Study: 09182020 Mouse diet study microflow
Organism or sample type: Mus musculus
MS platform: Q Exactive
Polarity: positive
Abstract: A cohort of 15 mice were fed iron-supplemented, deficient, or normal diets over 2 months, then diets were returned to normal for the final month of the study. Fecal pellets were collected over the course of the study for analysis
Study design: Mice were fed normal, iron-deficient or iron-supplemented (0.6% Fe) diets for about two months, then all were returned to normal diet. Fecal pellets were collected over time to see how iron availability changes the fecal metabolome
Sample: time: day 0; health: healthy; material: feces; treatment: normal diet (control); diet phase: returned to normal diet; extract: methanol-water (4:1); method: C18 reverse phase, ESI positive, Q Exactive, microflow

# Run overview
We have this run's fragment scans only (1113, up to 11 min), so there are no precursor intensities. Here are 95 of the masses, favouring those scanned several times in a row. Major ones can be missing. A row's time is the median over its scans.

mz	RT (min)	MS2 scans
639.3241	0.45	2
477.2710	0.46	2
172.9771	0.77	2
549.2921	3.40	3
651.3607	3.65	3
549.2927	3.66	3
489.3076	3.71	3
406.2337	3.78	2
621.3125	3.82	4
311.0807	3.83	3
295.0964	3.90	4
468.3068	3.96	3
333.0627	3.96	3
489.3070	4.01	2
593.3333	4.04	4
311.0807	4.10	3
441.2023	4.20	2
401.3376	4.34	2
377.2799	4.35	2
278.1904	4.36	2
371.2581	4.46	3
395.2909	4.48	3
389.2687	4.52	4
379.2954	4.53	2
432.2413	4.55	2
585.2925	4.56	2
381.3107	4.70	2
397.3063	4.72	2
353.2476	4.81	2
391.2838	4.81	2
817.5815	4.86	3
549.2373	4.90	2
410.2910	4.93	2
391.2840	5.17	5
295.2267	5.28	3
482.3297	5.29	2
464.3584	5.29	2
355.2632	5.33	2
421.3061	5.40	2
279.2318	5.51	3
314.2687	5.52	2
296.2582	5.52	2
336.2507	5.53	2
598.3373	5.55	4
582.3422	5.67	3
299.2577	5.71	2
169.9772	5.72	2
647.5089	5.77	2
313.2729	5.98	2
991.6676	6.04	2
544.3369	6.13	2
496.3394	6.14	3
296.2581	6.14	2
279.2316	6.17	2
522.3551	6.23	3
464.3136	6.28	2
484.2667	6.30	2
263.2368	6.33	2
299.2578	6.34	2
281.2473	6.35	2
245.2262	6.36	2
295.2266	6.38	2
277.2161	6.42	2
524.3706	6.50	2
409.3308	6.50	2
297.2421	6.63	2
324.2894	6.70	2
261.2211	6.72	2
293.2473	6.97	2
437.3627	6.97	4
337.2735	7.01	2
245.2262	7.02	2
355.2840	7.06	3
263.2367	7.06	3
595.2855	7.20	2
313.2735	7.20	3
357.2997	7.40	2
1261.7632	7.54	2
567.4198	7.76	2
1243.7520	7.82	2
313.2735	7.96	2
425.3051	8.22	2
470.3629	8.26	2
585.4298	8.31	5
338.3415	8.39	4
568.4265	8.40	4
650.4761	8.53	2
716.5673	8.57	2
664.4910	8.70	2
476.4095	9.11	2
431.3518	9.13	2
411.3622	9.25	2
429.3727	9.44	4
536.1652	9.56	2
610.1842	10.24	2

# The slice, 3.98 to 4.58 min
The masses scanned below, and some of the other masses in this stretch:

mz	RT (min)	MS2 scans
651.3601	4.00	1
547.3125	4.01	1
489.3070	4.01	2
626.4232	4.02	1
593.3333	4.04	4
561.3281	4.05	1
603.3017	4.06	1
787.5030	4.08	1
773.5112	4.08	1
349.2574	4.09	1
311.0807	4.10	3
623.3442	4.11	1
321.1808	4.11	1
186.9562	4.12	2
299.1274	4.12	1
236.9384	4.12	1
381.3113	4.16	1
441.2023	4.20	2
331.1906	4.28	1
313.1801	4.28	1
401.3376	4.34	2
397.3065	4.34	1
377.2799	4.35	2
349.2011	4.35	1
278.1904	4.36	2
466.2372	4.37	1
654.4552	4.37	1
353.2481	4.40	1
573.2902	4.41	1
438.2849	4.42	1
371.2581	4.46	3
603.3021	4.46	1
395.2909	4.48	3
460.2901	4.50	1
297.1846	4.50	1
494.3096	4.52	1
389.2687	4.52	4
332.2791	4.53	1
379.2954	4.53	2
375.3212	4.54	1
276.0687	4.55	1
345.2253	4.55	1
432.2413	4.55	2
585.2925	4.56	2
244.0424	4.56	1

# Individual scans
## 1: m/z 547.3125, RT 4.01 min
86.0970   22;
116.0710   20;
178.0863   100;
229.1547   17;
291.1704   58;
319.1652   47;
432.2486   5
C28H43N4O7+; most likely C28H42N4O7 as [M+H]+. No structure assigned.
Fragment ions: 86.0970 C5H12N+; 116.0710 C5H10NO2+; 178.0863 C10H12NO2+; 229.1547 C11H21N2O3+; 291.1704 C16H23N2O3+; 319.1652 C17H23N2O4+

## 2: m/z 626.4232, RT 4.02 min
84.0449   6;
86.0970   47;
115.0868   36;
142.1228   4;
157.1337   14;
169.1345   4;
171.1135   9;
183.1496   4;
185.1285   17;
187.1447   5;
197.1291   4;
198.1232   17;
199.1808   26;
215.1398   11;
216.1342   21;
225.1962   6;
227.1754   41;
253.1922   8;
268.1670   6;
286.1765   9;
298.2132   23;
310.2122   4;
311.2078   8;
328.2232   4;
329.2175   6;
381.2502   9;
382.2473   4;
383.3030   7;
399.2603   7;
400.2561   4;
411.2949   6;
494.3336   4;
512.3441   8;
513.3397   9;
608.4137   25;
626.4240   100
C30H56N7O7+; most likely C30H55N7O7 as [M+H]+. No structure assigned. Likely class: Carboxylic acids and derivatives.
Fragment ions: 84.0449 C4H6NO+; 86.0970 C5H12N+; 115.0868 C5H11N2O+; 142.1228 C8H16NO+; 157.1337 C8H17N2O+; 169.1345 C9H17N2O+; 171.1135 C8H15N2O2+; 183.1496 C10H19N2O+; 185.1285 C9H17N2O2+; 187.1447 C9H19N2O2+; 197.1291 C10H17N2O2+; 199.1808 C11H23N2O+; 215.1398 C10H19N2O3+; 216.1342 C9H18N3O3+; 225.1962 C13H25N2O+; 227.1754 C12H23N2O2+; 253.1922 C14H25N2O2+; 268.1670 C13H22N3O3+; 286.1765 C13H24N3O4+; 298.2132 C15H28N3O3+; 328.2232 C16H30N3O4+; 329.2175 C13H27N7O3+•; 381.2502 C19H33N4O4+; 383.3030 C20H39N4O3+; 399.2603 C19H35N4O5+; 400.2561 C18H34N5O5+; 494.3336 C25H44N5O5+; 512.3441 C25H46N5O6+; 513.3397 C24H45N6O6+; 608.4137 C30H54N7O6+ loss of H2O; 626.4240 C30H56N7O7+ precursor

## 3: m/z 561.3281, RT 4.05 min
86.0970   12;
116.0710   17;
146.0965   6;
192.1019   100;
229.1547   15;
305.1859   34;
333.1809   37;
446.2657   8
Best ion formula, uncertain: C29H45N4O7+.
Fragment ions: 86.0970 C5H12N+; 116.0710 C5H10NO2+; 146.0965 C10H12N+; 192.1019 C11H14NO2+; 229.1547 C11H21N2O3+; 305.1859 C17H25N2O3+; 333.1809 C18H25N2O4+; 446.2657 C24H36N3O5+

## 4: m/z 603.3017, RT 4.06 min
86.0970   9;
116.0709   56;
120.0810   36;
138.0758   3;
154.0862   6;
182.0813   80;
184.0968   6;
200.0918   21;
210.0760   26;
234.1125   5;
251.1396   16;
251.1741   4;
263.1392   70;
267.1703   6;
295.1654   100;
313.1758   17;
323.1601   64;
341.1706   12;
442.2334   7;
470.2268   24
C30H43N4O9+; most likely C30H42N4O9 as [M+H]+. No structure assigned.
Fragment ions: 86.0970 C5H12N+; 116.0709 C5H10NO2+; 120.0810 C8H10N+; 154.0862 C8H12NO2+; 182.0813 C9H12NO3+; 184.0968 C9H14NO3+; 200.0918 C9H14NO4+; 210.0760 C10H12NO4+; 234.1125 C13H16NO3+; 251.1396 C13H19N2O3+; 263.1392 C14H19N2O3+; 267.1703 C14H23N2O3+; 295.1654 C15H23N2O4+; 313.1758 C15H25N2O5+; 323.1601 C16H23N2O5+; 341.1706 C16H25N2O6+; 442.2334 C24H32N3O5+; 470.2268 C22H34N2O9+•

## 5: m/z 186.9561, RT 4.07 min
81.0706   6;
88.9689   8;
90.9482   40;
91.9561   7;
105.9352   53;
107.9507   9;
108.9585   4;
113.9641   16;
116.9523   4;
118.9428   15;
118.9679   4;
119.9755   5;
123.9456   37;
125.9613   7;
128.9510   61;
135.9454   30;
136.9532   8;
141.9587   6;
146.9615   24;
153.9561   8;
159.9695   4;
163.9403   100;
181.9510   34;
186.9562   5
Likely inorganic or metal-containing ion.

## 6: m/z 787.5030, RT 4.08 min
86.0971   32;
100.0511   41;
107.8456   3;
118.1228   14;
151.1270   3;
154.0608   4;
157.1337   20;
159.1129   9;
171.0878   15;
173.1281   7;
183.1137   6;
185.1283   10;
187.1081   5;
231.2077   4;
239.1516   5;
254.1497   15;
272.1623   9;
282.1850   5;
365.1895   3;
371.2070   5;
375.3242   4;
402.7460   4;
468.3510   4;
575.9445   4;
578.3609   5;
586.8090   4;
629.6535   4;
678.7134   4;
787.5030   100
Fragments with one fitting formula: 171.0878 C6H11N4O2+, 159.1129 C7H15N2O2+, 157.1337 C8H17N2O+, 118.1228 C6H16NO+, 100.0511 C3H6N3O+, 86.0971 C5H12N+. Possible markers: 86.0971 (leucine or isoleucine immonium).

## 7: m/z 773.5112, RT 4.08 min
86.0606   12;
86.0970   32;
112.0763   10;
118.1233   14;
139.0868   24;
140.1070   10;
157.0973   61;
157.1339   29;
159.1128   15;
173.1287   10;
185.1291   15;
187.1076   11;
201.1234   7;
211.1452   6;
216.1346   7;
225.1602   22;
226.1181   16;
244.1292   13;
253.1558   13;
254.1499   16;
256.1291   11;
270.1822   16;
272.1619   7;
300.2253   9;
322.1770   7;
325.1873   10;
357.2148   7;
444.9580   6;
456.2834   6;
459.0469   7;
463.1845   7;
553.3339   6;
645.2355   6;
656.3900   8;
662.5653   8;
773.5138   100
Best ion formula, uncertain: C36H69N8O10+.
Fragment ions: 86.0606 C4H8NO+; 86.0970 C5H12N+; 112.0763 C6H10NO+; 118.1233 C6H16NO+; 139.0868 C7H11N2O+; 140.1070 C8H14NO+; 157.0973 C7H13N2O2+; 157.1339 C8H17N2O+; 159.1128 C7H15N2O2+; 173.1287 C8H17N2O2+; 185.1291 C9H17N2O2+; 187.1076 C8H15N2O3+; 201.1234 C9H17N2O3+; 211.1452 C11H19N2O2+; 216.1346 C9H18N3O3+; 225.1602 C12H21N2O2+; 244.1292 C10H18N3O4+; 253.1558 C13H21N2O3+; 254.1499 C12H20N3O3+; 256.1291 C11H18N3O4+; 270.1822 C13H24N3O3+; 322.1770 C16H24N3O4+; 456.2834 C21H38N5O6+; 656.3900 C31H54N5O10+; 773.5138 C36H69N8O10+ precursor

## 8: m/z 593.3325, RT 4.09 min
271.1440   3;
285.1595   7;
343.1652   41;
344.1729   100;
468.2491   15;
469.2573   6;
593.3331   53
C33H45N4O6+; most likely C33H44N4O6 as [M+H]+. No structure assigned. Likely class: Tetrapyrroles and derivatives.
Ranked candidates for C33H44N4O6 [M+H]+: CCC1=C(C)C(Cc2[nH]c(C=C3N=C(CC4NC(=O)C(C)C4CC)C(C)=C3CCC(=O)O)c(CCC(=O)O)c2C)NC1=O (in silico), p=0.16; none of these, p=0.84
Fragment ions: 285.1595 C17H21N2O2+; 343.1652 C19H23N2O4+; 344.1729 C19H24N2O4+•; 468.2491 C26H34N3O5+; 593.3331 C33H45N4O6+ precursor

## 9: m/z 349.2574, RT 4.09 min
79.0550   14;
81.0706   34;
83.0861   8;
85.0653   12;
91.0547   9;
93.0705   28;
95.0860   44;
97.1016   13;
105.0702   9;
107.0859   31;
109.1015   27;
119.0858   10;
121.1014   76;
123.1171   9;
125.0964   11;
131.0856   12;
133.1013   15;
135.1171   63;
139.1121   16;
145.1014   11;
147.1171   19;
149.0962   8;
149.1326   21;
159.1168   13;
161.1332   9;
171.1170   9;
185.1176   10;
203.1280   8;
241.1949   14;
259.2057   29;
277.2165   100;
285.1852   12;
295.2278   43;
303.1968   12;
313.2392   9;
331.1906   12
C18H37O6+; most likely C18H36O6 as [M+H]+. No structure assigned. Likely class: Fatty Acyls.
Ranked candidates for C18H36O6 [M+H]+: 9,10,12,13-Tetrahydroxyoctadecanoic acid, CCCCCC(O)C(O)CC(O)C(O)CCCCCCCC(=O)O, p=0.19; O=C(O)CCCCCCCC(O)CCC(O)C(O)CCCCCO (in silico), p=0.05; none of these, p=0.76
Fragment ions: 79.0550 C6H7+; 81.0706 C6H9+; 83.0861 C6H11+; 85.0653 C5H9O+; 91.0547 C7H7+; 93.0705 C7H9+; 95.0860 C7H11+; 97.1016 C7H13+; 105.0702 C8H9+; 107.0859 C8H11+; 109.1015 C8H13+; 119.0858 C9H11+; 121.1014 C9H13+; 123.1171 C9H15+; 125.0964 C8H13O+; 131.0856 C10H11+; 133.1013 C10H13+; 135.1171 C10H15+; 139.1121 C9H15O+; 145.1014 C11H13+; 147.1171 C11H15+; 149.0962 C10H13O+; 149.1326 C11H17+; 159.1168 C12H15+; 161.1332 C12H17+; 171.1170 C13H15+; 185.1176 C10H17O3+; 203.1280 C10H19O4+; 259.2057 C18H27O+; 277.2165 C18H29O2+; 295.2278 C18H31O3+ loss of 3 H2O

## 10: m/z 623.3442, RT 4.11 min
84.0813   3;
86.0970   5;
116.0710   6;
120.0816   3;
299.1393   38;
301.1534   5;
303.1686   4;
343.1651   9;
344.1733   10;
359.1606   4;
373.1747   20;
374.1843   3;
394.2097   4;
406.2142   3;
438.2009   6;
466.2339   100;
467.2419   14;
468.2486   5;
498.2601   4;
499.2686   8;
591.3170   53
Fragments with one fitting formula: 116.0710 C5H10NO2+, 86.0970 C5H12N+.

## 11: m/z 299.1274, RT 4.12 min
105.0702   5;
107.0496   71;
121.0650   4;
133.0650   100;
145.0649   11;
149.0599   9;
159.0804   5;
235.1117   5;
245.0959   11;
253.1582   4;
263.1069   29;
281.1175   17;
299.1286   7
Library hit: Enterolactone; C18H18O4; [M+H]+; O=C1OCC(Cc2cccc(O)c2)C1Cc1cccc(O)c1.
Fragment ions: 105.0702 C8H9+; 107.0496 C7H7O+ from *Cc1cccc(O)c1; 121.0650 C8H9O+; 133.0650 C9H9O+; 145.0649 C10H9O+; 149.0599 C9H9O2+; 159.0804 C11H11O+; 235.1117 C17H15O+ loss of CH2O2 + H2O; 245.0959 C18H13O+ loss of 3 H2O; 263.1069 C18H15O2+ loss of 2 H2O; 281.1175 C18H17O3+ loss of H2O; 299.1286 C18H19O4+ precursor

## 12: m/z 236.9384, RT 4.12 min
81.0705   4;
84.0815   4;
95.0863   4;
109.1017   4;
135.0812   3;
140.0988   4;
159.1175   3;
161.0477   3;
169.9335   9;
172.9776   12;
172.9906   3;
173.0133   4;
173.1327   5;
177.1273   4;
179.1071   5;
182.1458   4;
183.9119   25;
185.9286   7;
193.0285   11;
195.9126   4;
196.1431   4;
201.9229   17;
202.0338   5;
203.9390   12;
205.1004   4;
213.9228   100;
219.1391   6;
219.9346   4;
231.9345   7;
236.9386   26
Likely inorganic or metal-containing ion.

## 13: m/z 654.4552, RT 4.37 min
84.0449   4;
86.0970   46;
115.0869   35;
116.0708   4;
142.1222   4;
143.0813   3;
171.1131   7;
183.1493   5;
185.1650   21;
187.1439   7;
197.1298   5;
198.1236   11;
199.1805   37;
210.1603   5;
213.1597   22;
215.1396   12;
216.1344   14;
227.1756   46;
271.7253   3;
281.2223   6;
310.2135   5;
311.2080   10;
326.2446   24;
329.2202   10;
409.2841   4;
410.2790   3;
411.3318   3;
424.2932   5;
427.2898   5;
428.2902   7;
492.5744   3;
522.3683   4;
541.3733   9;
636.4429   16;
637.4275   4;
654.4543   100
C32H60N7O7+; most likely C32H59N7O7 as [M+H]+. No structure assigned.
Fragment ions: 84.0449 C4H6NO+; 86.0970 C5H12N+; 115.0869 C5H11N2O+; 116.0708 C5H10NO2+; 142.1222 C8H16NO+; 143.0813 C6H11N2O2+; 171.1131 C8H15N2O2+; 183.1493 C10H19N2O+; 185.1650 C10H21N2O+; 187.1439 C9H19N2O2+; 197.1298 C10H17N2O2+; 198.1236 C9H16N3O2+; 199.1805 C11H23N2O+; 210.1603 C11H20N3O+; 213.1597 C11H21N2O2+; 215.1396 C10H19N2O3+; 216.1344 C9H18N3O3+; 227.1756 C12H23N2O2+; 281.2223 C16H29N2O2+; 310.2135 C16H28N3O3+; 326.2446 C17H32N3O3+; 424.2932 C21H38N5O4+; 428.2902 C22H40N2O6+•; 654.4543 C32H60N7O7+ precursor

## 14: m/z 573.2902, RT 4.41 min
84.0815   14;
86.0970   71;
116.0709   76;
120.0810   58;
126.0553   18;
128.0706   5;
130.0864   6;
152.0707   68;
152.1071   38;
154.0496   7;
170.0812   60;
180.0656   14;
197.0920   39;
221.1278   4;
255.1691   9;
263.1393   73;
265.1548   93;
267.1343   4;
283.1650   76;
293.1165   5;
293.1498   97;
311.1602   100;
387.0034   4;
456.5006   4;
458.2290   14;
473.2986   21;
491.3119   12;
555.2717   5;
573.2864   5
Fragments with one fitting formula: 170.0812 C8H12NO3+, 152.1071 C9H14NO+, 152.0707 C8H10NO2+, 130.0864 C6H12NO2+, 128.0706 C6H10NO2+, 126.0553 C6H8NO2+, 120.0810 C8H10N+, 116.0709 C5H10NO2+, 86.0970 C5H12N+. Possible markers: 120.0810 (phenylalanine immonium), 86.0970 (leucine or isoleucine immonium).

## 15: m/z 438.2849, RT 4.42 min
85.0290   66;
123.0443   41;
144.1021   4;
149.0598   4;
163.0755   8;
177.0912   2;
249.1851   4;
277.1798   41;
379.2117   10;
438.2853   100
Fragments are those of a acylcarnitine. Mass fits CAR 17:4;O2, C24H39NO6, as [M+H]+.
Fragment ions: 85.0290 C4H5O2+; 123.0443 C7H7O2+; 144.1021 C7H14NO2+; 149.0598 C9H9O2+; 163.0755 C10H11O2+; 249.1851 C16H25O2+; 277.1798 C17H25O3+; 379.2117 C21H31O6+ loss of C3H9N; 438.2853 C24H40NO6+ precursor

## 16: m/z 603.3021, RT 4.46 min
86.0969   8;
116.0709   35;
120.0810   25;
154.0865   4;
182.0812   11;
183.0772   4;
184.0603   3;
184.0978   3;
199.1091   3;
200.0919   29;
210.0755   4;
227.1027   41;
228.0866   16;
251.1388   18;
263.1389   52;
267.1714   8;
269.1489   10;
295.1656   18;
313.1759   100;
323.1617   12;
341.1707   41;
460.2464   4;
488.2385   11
C30H43N4O9+; most likely C30H42N4O9 as [M+H]+. No structure assigned.
Fragment ions: 86.0969 C5H12N+; 116.0709 C5H10NO2+; 120.0810 C8H10N+; 182.0812 C9H12NO3+; 183.0772 C8H11N2O3+; 200.0919 C9H14NO4+; 227.1027 C10H15N2O4+; 228.0866 C10H14NO5+; 251.1388 C13H19N2O3+; 263.1389 C14H19N2O3+; 267.1714 C14H23N2O3+; 295.1656 C15H23N2O4+; 313.1759 C15H25N2O5+; 323.1617 C16H23N2O5+; 341.1707 C16H25N2O6+

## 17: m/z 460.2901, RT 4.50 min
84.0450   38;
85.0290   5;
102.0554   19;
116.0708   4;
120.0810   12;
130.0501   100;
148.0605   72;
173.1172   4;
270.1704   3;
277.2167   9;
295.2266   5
C23H42NO8+; most likely C23H41NO8 as [M+H]+. No structure assigned. Likely class: Carboxylic acids and derivatives.
Fragment ions: 84.0450 C4H6NO+; 85.0290 C4H5O2+; 102.0554 C4H8NO2+; 120.0810 C8H10N+; 130.0501 C5H8NO3+; 148.0605 C5H10NO4+; 277.2167 C18H29O2+; 295.2266 C18H31O3+

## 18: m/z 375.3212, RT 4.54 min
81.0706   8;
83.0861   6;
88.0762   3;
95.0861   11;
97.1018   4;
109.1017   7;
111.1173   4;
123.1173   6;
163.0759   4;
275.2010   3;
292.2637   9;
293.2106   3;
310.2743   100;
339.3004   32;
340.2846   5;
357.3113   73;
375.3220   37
C20H43N2O4+; most likely C20H42N2O4 as [M+H]+. No structure assigned.
Fragment ions: 81.0706 C6H9+; 83.0861 C6H11+; 95.0861 C7H11+; 97.1018 C7H13+; 109.1017 C8H13+; 111.1173 C8H15+; 123.1173 C9H15+; 163.0759 C10H11O2+; 292.2637 C19H34NO+; 310.2743 C19H36NO2+; 339.3004 C20H39N2O2+ loss of 2 H2O; 340.2846 C20H38NO3+ loss of H2O + NH3; 357.3113 C20H41N2O3+ loss of H2O; 375.3220 C20H43N2O4+ precursor

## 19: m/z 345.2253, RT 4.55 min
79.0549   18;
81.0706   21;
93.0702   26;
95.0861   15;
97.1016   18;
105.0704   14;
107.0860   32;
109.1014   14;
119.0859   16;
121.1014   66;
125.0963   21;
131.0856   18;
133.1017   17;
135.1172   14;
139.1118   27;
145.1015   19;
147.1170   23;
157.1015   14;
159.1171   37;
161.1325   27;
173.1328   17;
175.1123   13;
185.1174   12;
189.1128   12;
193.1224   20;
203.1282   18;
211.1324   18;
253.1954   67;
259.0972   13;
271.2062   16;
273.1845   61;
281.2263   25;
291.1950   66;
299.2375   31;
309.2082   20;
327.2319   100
Losses from the precursor: 3 H2O to 291.1950. Fragments with one fitting formula: 173.1328 C13H17+, 161.1325 C12H17+, 159.1171 C12H15+, 157.1015 C12H13+, 147.1170 C11H15+, 145.1015 C11H13+, 139.1118 C9H15O+, 135.1172 C10H15+, 133.1017 C10H13+, 131.0856 C10H11+, 125.0963 C8H13O+, 121.1014 C9H13+, 119.0859 C9H11+, 109.1014 C8H13+, 107.0860 C8H11+, 105.0704 C8H9+, 97.1016 C7H13+, 95.0861 C7H11+, 93.0702 C7H9+.

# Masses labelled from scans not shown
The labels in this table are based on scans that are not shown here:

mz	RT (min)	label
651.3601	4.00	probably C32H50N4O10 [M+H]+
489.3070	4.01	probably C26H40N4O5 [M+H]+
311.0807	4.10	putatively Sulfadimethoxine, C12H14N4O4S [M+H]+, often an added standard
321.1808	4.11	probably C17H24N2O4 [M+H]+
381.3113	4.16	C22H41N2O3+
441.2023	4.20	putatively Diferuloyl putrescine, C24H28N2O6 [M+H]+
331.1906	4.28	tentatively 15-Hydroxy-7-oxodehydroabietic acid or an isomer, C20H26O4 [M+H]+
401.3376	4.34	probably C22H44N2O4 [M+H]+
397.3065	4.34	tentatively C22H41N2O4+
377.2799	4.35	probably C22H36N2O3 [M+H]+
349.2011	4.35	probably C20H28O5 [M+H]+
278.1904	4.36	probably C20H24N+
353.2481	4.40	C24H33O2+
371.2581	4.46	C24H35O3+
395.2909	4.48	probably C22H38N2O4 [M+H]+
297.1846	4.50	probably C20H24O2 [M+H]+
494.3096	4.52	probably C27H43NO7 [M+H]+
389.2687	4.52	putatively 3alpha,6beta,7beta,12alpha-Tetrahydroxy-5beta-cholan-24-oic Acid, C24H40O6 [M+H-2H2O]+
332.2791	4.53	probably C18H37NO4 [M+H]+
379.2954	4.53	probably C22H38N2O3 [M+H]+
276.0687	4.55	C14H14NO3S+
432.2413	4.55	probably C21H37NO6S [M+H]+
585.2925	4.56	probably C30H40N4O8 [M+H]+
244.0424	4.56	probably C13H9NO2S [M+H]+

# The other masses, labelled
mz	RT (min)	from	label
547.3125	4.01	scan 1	probably C28H42N4O7 [M+H]+
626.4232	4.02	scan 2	probably C30H55N7O7 [M+H]+
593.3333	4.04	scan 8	probably C33H44N4O6 [M+H]+
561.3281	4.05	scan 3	tentatively C29H45N4O7+
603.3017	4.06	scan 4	probably C30H42N4O9 [M+H]+
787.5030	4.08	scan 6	not assigned
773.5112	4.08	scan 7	tentatively C36H69N8O10+
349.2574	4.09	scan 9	probably C18H36O6 [M+H]+
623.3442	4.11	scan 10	not assigned
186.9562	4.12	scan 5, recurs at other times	probably an inorganic or metal-containing ion (perhaps background, or a peak's tail)
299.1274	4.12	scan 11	putatively Enterolactone, C18H18O4 [M+H]+
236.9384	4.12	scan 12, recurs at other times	probably an inorganic or metal-containing ion (perhaps background, or a peak's tail)
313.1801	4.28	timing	probably [M+H-H2O]+ of the molecule that gives 331.1906 (tentatively 15-Hydroxy-7-oxodehydroabietic acid or an isomer)
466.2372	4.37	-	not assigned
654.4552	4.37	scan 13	probably C32H59N7O7 [M+H]+
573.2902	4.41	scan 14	not assigned
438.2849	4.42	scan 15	CAR 17:4;O2, C24H39NO6 [M+H]+
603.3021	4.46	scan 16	probably C30H42N4O9 [M+H]+
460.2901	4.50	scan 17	probably C23H41NO8 [M+H]+
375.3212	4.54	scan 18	probably C20H42N2O4 [M+H]+
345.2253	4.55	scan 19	not assigned

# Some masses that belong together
- At 4.28 min, 2 masses probably come from one molecule, tentatively 15-Hydroxy-7-oxodehydroabietic acid or an isomer (C20H26O4): 331.1906 [M+H]+ and 313.1801 [M+H-H2O]+.